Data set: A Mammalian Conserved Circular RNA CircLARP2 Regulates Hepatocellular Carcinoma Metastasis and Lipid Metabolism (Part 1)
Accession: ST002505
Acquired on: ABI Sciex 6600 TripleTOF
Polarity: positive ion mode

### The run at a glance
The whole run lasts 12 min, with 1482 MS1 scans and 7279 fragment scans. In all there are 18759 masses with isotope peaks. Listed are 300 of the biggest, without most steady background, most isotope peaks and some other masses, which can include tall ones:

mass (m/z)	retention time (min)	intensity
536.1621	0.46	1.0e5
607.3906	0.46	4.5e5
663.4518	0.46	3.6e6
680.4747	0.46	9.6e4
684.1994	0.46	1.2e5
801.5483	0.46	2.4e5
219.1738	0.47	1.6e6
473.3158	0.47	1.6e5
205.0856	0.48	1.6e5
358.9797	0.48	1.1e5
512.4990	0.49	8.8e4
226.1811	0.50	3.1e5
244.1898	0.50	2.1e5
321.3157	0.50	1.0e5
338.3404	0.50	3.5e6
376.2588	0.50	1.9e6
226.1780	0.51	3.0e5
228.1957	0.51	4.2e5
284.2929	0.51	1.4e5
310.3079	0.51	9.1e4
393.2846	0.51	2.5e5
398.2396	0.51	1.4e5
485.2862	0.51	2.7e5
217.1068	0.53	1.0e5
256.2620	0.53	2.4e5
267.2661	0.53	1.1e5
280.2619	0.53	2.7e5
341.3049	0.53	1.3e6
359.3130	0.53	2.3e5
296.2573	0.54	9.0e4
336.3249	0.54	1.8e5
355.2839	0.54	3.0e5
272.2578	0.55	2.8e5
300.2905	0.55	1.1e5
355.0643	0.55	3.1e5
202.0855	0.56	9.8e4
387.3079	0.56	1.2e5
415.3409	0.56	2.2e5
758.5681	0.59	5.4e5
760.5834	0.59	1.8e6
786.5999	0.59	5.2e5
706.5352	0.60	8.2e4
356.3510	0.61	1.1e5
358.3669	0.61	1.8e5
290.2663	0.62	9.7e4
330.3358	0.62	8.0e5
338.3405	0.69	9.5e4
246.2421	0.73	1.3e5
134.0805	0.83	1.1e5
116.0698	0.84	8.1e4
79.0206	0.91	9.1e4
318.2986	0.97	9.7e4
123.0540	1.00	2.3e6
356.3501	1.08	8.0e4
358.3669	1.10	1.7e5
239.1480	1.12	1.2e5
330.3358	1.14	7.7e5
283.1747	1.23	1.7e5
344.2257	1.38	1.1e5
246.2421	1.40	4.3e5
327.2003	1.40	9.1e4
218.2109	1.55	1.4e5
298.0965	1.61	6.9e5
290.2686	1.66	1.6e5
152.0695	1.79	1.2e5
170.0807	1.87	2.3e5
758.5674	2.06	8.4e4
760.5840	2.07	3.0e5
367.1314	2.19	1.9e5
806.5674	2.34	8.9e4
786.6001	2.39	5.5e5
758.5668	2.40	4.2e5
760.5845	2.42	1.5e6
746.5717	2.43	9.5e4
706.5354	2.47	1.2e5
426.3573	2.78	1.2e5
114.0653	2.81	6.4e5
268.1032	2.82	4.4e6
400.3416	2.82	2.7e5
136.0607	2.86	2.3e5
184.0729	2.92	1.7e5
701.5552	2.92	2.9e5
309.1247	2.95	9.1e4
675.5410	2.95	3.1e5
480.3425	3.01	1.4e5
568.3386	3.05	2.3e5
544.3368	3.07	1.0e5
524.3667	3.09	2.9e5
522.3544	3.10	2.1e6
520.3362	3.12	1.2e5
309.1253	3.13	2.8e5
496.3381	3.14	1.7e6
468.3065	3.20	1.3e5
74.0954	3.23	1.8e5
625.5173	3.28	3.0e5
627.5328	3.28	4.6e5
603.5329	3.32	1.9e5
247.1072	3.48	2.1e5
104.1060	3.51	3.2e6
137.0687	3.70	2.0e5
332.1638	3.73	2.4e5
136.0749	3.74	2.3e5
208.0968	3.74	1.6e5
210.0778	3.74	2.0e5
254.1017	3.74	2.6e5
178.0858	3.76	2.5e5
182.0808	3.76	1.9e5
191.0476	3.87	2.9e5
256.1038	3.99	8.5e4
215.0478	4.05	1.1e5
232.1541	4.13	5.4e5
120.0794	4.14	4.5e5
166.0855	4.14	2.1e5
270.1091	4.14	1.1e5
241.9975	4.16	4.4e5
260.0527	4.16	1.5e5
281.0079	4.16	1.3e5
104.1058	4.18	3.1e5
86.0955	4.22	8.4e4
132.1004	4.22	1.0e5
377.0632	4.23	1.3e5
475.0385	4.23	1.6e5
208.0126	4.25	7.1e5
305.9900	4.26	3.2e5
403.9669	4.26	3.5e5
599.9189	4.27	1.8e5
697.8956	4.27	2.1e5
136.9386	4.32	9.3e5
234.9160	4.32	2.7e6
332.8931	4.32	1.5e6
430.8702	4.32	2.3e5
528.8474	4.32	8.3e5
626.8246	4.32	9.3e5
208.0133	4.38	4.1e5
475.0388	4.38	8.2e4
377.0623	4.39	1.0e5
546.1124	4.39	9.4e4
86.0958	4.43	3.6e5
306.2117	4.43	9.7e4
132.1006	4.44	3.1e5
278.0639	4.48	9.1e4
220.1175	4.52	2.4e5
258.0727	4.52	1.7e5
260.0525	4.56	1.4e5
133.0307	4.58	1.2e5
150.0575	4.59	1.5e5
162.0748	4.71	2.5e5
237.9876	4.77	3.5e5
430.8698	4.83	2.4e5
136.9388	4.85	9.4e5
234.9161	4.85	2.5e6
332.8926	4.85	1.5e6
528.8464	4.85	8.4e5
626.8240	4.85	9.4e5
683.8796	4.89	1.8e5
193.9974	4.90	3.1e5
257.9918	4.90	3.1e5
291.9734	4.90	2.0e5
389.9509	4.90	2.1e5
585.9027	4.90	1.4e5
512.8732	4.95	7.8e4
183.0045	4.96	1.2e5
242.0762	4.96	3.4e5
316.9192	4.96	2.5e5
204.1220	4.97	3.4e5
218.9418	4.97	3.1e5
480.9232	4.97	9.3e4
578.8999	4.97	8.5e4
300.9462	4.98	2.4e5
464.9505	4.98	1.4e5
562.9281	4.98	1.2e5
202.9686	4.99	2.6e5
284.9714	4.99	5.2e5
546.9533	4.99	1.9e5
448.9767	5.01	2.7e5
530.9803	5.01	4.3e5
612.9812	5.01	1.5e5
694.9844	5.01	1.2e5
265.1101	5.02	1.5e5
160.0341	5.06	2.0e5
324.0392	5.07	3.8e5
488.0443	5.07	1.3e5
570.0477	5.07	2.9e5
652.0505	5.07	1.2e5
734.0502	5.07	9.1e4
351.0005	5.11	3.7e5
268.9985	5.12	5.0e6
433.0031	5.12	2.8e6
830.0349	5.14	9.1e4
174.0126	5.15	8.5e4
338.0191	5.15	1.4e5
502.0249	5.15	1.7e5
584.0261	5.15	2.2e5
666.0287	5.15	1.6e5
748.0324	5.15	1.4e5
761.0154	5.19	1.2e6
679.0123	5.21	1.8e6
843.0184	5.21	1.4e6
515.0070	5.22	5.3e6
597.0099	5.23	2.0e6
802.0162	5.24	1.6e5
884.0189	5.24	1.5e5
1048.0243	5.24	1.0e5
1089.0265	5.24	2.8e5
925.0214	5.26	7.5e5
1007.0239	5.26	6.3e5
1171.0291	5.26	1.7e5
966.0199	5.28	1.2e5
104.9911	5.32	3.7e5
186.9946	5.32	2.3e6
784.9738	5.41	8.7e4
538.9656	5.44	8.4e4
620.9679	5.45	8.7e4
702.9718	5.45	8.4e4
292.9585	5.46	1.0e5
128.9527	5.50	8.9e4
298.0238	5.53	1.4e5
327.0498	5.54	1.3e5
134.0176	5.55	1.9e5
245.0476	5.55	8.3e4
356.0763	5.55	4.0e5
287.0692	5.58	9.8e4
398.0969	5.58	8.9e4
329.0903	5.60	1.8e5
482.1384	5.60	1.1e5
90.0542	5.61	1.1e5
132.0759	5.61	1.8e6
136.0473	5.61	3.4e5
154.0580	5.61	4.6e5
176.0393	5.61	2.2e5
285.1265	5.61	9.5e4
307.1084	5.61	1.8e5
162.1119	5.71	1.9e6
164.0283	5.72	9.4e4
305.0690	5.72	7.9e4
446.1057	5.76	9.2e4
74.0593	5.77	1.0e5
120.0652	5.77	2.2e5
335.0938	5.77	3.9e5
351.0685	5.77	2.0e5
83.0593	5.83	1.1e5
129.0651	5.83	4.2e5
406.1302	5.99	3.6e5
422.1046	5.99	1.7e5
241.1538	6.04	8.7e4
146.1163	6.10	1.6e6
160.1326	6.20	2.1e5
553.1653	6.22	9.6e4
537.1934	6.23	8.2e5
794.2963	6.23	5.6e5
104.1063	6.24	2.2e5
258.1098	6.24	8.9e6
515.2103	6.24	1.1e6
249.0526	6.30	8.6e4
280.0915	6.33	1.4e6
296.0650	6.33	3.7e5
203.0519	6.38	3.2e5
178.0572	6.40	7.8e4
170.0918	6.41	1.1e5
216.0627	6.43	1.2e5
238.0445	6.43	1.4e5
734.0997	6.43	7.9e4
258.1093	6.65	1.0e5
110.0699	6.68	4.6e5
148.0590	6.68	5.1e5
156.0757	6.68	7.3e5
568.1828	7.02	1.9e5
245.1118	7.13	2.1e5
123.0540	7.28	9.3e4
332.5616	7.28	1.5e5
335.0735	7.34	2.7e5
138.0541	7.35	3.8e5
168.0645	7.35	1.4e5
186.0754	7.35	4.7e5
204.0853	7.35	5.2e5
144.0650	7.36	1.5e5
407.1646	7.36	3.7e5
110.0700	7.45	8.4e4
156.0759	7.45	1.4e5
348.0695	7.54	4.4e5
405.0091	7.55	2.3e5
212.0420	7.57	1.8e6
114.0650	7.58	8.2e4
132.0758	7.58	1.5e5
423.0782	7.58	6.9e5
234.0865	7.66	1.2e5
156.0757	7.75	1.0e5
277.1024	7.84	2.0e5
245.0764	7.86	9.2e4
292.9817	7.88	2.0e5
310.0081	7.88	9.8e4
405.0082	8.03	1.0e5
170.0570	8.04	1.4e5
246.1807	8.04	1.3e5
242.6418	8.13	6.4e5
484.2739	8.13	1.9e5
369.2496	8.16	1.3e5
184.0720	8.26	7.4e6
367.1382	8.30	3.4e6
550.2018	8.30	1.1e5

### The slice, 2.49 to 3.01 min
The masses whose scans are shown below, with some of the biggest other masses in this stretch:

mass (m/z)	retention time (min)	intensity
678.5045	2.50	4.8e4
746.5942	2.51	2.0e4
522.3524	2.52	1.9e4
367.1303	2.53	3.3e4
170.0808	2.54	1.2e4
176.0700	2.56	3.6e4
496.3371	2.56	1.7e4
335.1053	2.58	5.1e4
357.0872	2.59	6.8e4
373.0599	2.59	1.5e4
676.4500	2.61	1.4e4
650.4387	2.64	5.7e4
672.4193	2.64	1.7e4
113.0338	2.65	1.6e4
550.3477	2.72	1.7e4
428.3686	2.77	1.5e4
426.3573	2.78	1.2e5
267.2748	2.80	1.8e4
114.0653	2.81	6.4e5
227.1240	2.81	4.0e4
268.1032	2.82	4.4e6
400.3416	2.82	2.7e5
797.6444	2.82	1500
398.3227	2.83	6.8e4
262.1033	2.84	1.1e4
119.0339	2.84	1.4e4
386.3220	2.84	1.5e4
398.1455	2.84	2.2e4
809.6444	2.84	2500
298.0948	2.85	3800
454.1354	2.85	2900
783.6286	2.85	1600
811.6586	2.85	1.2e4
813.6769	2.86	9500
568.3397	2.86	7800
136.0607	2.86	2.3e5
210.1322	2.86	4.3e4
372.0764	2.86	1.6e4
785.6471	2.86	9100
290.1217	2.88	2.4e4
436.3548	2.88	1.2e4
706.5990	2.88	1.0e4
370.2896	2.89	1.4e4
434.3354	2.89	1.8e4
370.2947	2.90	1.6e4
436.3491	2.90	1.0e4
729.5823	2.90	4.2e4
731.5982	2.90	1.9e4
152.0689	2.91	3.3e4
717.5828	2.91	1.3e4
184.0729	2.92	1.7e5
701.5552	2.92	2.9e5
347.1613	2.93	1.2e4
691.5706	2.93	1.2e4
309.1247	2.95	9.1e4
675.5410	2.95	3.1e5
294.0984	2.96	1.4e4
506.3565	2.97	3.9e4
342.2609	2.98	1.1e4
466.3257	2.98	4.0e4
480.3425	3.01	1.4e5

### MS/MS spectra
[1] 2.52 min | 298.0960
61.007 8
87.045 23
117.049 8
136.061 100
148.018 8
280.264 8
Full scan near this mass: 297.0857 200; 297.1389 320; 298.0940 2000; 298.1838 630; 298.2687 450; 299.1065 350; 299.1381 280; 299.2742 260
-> [M+H]+ of C11H15N5O3S; probably 5'-methylthioadenosine, CSCC1OC(n2cnc3c(N)ncnc32)C(O)C1O or a near isomer. (p = 0.75).
Peak assignments:
  m/z 87.045 C4H7O2+
  m/z 117.049 C4H9N2S+
  m/z 136.061 C5H6N5+
Candidates for C11H15N5O3S [M+H]+, with the chance of each:
  5'-methylthioadenosine, CSCC1OC(n2cnc3c(N)ncnc32)C(O)C1O 0.44
  not listed 0.56

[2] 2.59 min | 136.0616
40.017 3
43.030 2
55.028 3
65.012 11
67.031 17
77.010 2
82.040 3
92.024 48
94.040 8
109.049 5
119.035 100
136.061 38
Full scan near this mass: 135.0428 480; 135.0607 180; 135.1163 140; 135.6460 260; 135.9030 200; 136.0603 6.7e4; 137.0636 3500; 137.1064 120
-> [M+H]+, C5H5N5, Nc1ncnc2[nH]cnc12, Adenine [level 2] A positional isomer or stereoisomer could give the same spectrum. (Organoheterocyclic compounds > Imidazopyrimidines).
Peak assignments:
  m/z 55.028 C2H3N2+
  m/z 65.012 C3HN2+
  m/z 82.040 C3H4N3+
  m/z 92.024 C4H2N3+
  m/z 94.040 C4H4N3+
  m/z 109.049 C4H5N4+
  m/z 119.035 C5H3N4+
  m/z 136.061 C5H6N5+ (precursor)

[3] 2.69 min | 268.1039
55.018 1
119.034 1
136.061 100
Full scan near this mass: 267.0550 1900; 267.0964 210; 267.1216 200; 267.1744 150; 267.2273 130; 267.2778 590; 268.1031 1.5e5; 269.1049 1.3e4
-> The ion is C10H14N5O4+. (p = 0.98).
Peak assignments:
  m/z 136.061 C5H6N5+
Candidates for C10H13N5O4 [M+H]+, with the chance of each:
  2-(hydroxymethyl)-5-(2-imino-1H-purin-9-yl)oxolane-3,4-diol, N=c1nc2c(c[nH]1)ncn2C1OC(CO)C(O)C1O 0.09
  Adenosine, Nc1ncnc2c1ncn2C1OC(CO)C(O)C1O 0.06
  not listed 0.85

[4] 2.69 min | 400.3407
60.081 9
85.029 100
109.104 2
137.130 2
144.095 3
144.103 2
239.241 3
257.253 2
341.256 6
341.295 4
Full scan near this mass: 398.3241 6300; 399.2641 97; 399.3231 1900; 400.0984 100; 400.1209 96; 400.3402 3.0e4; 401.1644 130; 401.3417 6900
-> The ion is C23H46NO4+. (p = 1.00). Likely class: Fatty Acyls.
Peak assignments:
  m/z 60.081 C3H10N+
  m/z 85.029 C4H5O2+

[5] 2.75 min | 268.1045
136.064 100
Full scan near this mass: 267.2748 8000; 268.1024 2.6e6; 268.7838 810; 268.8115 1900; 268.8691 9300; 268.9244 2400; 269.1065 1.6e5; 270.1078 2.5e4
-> The ion is C10H14N5O4+. This scan alone may not settle the call. (p = 0.96).
Candidates for C10H13N5O4 [M+H]+, with the chance of each:
  2-(hydroxymethyl)-5-(2-imino-1H-purin-9-yl)oxolane-3,4-diol, N=c1nc2c(c[nH]1)ncn2C1OC(CO)C(O)C1O 0.08
  Adenosine, Nc1ncnc2c1ncn2C1OC(CO)C(O)C1O 0.05
  not listed 0.87

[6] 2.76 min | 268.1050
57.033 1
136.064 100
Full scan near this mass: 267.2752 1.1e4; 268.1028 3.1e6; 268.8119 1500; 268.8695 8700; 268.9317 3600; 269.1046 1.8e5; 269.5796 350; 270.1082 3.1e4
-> The ion is C10H14N5O4+. This scan alone may not settle the call. (p = 0.96).
Candidates for C10H13N5O4 [M+H]+, with the chance of each:
  2-(hydroxymethyl)-5-(2-imino-1H-purin-9-yl)oxolane-3,4-diol, N=c1nc2c(c[nH]1)ncn2C1OC(CO)C(O)C1O 0.08
  Adenosine, Nc1ncnc2c1ncn2C1OC(CO)C(O)C1O 0.05
  not listed 0.87

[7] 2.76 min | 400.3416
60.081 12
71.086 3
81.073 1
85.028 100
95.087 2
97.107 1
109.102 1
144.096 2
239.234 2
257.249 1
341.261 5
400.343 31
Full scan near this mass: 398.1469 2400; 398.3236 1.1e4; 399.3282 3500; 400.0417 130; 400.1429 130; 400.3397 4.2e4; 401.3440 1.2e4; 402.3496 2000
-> The ion is C23H46NO4+. (p = 1.00). Likely class: Fatty Acyls.
Peak assignments:
  m/z 60.081 C3H10N+
  m/z 85.028 C4H5O2+
  m/z 400.343 C23H46NO4+ (precursor)

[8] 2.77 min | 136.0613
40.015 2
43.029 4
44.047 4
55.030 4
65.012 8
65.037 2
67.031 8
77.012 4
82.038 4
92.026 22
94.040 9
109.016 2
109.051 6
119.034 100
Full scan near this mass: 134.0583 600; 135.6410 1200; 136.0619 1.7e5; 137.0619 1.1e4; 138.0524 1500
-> Appears at about the same time as scan 3, which has this ion among its fragments, so it may be a piece formed before the scan. Going by this scan only: Level 2: Adenine | C5H5N5 | [M+H]+ | Nc1ncnc2[nH]cnc12 Regioisomers cannot be ruled out by MS2. (Organoheterocyclic compounds > Imidazopyrimidines).
Peak assignments:
  m/z 55.030 C2H3N2+
  m/z 65.012 C3HN2+
  m/z 77.012 C4HN2+
  m/z 94.040 C4H4N3+
  m/z 109.051 C4H5N4+
  m/z 119.034 C5H3N4+

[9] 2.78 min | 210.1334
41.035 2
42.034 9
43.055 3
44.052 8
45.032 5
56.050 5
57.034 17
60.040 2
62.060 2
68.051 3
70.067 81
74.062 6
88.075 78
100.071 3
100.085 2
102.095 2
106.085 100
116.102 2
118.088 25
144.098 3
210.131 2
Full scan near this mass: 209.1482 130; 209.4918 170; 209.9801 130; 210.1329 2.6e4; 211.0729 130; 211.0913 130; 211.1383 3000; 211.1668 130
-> [M+H]+ of C8H19NO5, probably bis-tris, OCCN(CCO)C(CO)(CO)CO. (p = 0.76). Likely class: Organonitrogen compounds.
Peak assignments:
  m/z 42.034 C2H4N+
  m/z 45.032 C2H5O+
  m/z 56.050 C3H6N+
  m/z 57.034 C3H5O+
  m/z 88.075 C4H10NO+
  m/z 106.085 C4H12NO2+
  m/z 210.131 C8H20NO5+ (precursor)
Candidates for C8H19NO5 [M+H]+, with the chance of each:
  bis-tris, OCCN(CCO)C(CO)(CO)CO 0.76
  not listed 0.24

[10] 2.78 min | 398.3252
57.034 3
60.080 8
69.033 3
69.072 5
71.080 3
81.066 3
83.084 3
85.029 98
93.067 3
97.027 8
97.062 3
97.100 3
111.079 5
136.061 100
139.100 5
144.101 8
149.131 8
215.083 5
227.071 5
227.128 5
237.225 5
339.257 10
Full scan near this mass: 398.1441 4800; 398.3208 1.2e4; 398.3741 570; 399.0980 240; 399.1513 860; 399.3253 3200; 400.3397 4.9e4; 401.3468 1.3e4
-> The ion is C23H44NO4+. (p = 1.00). Likely class: Fatty Acyls.
Peak assignments:
  m/z 60.080 C3H10N+
  m/z 85.029 C4H5O2+
  m/z 97.027 C5H5O2+
  m/z 111.079 C7H11O+
  m/z 136.061 C4H10NO4+
  m/z 144.101 C7H14NO2+
  m/z 149.131 C11H17+
  m/z 227.128 C12H19O4+

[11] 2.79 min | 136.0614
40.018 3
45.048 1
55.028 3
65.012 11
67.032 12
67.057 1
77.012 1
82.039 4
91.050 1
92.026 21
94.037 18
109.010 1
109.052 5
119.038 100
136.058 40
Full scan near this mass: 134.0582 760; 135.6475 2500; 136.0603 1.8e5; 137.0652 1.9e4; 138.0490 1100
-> Appears at about the same time as scan 3, which has this ion among its fragments, so it may be a piece broken off in the ion source. Going by this scan only: Best ion formula, uncertain: C5H6N5+. The call may need more than this one scan.

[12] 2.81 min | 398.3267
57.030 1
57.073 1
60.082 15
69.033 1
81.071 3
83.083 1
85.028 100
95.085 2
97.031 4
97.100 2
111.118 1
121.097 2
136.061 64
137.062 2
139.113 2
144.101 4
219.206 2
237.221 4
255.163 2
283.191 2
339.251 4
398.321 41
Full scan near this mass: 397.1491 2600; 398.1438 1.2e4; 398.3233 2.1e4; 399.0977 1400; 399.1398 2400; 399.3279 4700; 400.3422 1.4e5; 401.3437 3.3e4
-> CAR 16:1, C23H43NO4, [M+H]+; acylcarnitine by its class-specific fragments.
Peak assignments:
  m/z 60.082 C3H10N+
  m/z 85.028 C4H5O2+
  m/z 136.061 C4H10NO4+
  m/z 398.321 C23H44NO4+ (precursor)

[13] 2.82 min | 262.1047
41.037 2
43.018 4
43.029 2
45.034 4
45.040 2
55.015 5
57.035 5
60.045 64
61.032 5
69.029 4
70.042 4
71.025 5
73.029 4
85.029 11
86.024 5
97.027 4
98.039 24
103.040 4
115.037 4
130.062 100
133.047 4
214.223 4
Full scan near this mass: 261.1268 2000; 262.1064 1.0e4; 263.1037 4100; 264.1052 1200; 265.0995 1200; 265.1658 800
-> C9H16N3O6+; most likely C9H15N3O6 as [M+H]+. No structure assigned. (p = 0.92).
Peak assignments:
  m/z 57.035 C3H5O+
  m/z 60.045 C2H6NO+
  m/z 71.025 C2H3N2O+
  m/z 85.029 C4H5O2+
  m/z 86.024 C3H4NO2+

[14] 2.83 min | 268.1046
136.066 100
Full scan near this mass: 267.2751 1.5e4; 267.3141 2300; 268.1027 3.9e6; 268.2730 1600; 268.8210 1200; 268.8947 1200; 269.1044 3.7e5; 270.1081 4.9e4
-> The ion is C10H14N5O4+. This scan alone may not settle the call. Much of the strong signal is not assigned to this ion.

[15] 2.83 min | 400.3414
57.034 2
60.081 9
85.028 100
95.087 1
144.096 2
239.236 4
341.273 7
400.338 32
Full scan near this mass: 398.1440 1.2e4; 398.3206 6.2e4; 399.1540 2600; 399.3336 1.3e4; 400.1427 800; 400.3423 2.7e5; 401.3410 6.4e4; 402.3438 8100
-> The ion is C23H46NO4+. (p = 1.00). Likely class: Fatty Acyls.
Peak assignments:
  m/z 60.081 C3H10N+
  m/z 85.028 C4H5O2+
  m/z 400.338 C23H46NO4+ (precursor)

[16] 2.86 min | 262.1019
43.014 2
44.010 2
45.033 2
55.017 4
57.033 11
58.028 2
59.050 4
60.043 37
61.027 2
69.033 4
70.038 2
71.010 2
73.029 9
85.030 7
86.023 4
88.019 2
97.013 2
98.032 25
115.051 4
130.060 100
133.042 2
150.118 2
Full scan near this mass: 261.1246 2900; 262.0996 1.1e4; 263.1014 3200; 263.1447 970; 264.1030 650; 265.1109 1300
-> C9H16N3O6+; most likely C9H15N3O6 as [M+H]+. No structure assigned. (p = 0.94).
Peak assignments:
  m/z 55.017 C3H3O+
  m/z 57.033 C3H5O+
  m/z 59.050 C3H7O+
  m/z 69.033 C4H5O+
  m/z 73.029 C3H5O2+
  m/z 86.023 C3H4NO2+
  m/z 115.051 C4H7N2O2+
  m/z 130.060 C4H8N3O2+

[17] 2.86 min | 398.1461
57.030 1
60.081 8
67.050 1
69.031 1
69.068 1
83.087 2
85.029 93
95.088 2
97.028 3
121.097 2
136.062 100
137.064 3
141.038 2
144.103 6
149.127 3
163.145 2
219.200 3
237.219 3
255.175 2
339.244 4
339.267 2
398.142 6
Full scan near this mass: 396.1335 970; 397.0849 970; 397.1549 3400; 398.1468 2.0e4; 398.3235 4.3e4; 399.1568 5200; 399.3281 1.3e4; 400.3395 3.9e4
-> By mass alone: 144.103 C7H14NO2+, 85.029 C4H5O2+, 60.081 C3H10N+. Possible markers: 85.029 (the acylcarnitine marker). The spectrum may be mixed.

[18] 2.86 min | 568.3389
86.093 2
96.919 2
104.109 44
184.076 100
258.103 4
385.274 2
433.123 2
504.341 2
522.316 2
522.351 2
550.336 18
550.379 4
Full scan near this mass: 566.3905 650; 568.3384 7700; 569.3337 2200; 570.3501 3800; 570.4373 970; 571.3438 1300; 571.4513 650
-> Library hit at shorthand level: LPC 22:6 | C30H50NO7P | [M+H]+. The chain is known only by its carbons and double bonds. Class: lysophosphatidylcholine.
Peak assignments:
  m/z 184.076 C12H10NO+

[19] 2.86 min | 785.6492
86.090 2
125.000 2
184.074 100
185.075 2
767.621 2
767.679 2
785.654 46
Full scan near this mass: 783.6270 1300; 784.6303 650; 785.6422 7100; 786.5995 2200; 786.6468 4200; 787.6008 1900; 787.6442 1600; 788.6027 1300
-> SM 40:2;O2, C45H89N2O6P, [M+H]+; sphingomyelin by its class-specific fragments.

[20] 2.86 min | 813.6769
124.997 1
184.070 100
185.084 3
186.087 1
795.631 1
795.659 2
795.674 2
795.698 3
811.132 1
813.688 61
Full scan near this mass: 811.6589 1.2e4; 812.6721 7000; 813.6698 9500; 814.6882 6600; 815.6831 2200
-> The ion is C47H94N2O6P+.

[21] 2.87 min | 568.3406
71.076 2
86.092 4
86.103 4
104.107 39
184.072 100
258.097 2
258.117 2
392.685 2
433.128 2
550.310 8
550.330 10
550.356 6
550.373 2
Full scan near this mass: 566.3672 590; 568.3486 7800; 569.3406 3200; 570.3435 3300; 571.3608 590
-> Level 3: LPC 22:6 | C30H50NO7P | [M+H]+.
Peak assignments:
  m/z 104.107 C5H14NO+
  m/z 184.072 C5H15NO4P+
  m/z 550.330 C30H49NO6P+

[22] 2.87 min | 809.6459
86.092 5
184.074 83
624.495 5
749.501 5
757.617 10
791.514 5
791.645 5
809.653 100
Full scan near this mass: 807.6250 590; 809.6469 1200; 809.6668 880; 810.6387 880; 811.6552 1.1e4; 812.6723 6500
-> Best ion formula, uncertain: C47H90N2O6P+. (p = 0.59).
Peak assignments:
  m/z 757.617 C43H86N2O6P+
  m/z 791.645 C47H88N2O5P+
  m/z 809.653 C47H90N2O6P+ (precursor)

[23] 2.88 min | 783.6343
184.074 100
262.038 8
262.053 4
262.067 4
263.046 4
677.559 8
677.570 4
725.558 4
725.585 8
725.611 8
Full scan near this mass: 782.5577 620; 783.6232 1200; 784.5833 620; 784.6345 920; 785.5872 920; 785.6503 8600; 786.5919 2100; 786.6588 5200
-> Level 3: SM 40:3;O2 | C45H87N2O6P | [M+H]+. Sum composition; the individual chains are not resolved.
Peak assignments:
  m/z 725.558 C41H78N2O6P+
  m/z 725.585 C43H82O6P+

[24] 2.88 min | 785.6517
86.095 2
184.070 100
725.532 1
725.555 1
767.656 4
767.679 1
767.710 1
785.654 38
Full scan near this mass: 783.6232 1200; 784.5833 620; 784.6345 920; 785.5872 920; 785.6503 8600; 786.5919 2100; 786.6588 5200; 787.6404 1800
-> Best ion formula, uncertain: C45H90N2O6P+.

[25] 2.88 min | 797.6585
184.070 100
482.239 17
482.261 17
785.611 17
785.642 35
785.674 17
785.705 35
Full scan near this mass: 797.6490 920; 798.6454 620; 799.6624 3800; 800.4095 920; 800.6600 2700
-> Best ion formula, uncertain: C46H90N2O6P+. This scan alone may not settle the call.

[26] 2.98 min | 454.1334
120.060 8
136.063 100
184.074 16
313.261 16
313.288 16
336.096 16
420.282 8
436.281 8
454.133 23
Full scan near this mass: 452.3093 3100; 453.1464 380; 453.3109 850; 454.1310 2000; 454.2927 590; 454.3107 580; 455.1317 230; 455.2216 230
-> Tentative formulas, best first: C24H25ClN3O2S+, score 0.15.

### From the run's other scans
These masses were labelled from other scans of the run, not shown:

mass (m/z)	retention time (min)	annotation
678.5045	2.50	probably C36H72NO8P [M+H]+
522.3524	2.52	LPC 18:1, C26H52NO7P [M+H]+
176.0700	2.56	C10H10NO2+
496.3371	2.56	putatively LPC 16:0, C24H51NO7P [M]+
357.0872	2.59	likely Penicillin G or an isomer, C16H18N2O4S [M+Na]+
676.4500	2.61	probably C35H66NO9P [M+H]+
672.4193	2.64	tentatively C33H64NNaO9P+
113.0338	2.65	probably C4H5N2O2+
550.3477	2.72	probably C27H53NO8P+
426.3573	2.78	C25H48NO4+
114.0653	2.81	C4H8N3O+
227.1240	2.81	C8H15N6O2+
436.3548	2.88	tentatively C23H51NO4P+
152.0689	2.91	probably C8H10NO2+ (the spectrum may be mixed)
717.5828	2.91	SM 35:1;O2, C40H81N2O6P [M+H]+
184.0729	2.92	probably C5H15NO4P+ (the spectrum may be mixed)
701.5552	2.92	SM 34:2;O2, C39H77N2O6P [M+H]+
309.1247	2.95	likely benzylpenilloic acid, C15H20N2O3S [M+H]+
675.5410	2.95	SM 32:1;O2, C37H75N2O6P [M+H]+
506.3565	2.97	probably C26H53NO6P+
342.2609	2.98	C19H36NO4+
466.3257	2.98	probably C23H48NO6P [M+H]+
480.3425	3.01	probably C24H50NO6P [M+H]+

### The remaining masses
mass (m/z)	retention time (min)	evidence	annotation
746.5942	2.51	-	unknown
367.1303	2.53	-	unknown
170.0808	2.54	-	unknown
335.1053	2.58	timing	probably [M+H]+ of the molecule that gives 357.0872 (likely Penicillin G or an isomer)
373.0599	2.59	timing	probably [M+K]+ of the molecule that gives 357.0872 (likely Penicillin G or an isomer)
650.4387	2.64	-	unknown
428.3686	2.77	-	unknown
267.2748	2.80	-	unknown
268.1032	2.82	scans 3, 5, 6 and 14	C10H14N5O4+
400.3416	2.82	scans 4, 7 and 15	C23H46NO4+
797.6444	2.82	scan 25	tentatively C46H90N2O6P+
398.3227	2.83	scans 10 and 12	CAR 16:1, C23H43NO4 [M+H]+
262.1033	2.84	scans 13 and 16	probably C9H15N3O6 [M+H]+
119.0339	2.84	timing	probably [M+H-NH3]+ of the molecule that gives 136.0607 (putatively Adenine)
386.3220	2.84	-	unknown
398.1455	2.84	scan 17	unknown
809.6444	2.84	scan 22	tentatively C47H90N2O6P+
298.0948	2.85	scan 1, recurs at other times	likely 5'-methylthioadenosine or an isomer, C11H15N5O3S [M+H]+ (perhaps background, or a peak's tail)
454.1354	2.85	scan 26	unknown
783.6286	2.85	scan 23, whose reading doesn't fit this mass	unknown
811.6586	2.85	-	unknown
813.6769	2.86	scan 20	probably C47H94N2O6P+
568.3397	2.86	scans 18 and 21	putatively LPC 22:6, C30H50NO7P [M+H]+
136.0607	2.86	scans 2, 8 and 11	putatively Adenine, C5H5N5 [M+H]+
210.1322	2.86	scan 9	likely bis-tris, C8H19NO5 [M+H]+, usually a lab contaminant
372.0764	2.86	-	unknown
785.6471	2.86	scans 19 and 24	SM 40:2;O2, C45H89N2O6P [M+H]+
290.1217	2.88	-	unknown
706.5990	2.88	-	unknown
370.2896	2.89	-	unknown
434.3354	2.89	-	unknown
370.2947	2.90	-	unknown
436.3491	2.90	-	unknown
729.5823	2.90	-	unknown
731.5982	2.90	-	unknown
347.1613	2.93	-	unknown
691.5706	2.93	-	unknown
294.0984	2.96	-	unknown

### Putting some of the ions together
- At 2.59 min, 3 masses probably come from one molecule, likely Penicillin G or an isomer (C16H18N2O4S): 357.0872 [M+Na]+, 335.1053 [M+H]+ and 373.0599 [M+K]+.
- At 2.86 min, 2 masses probably come from one molecule, putatively Adenine (C5H5N5): 136.0607 [M+H]+ and 119.0339 [M+H-NH3]+.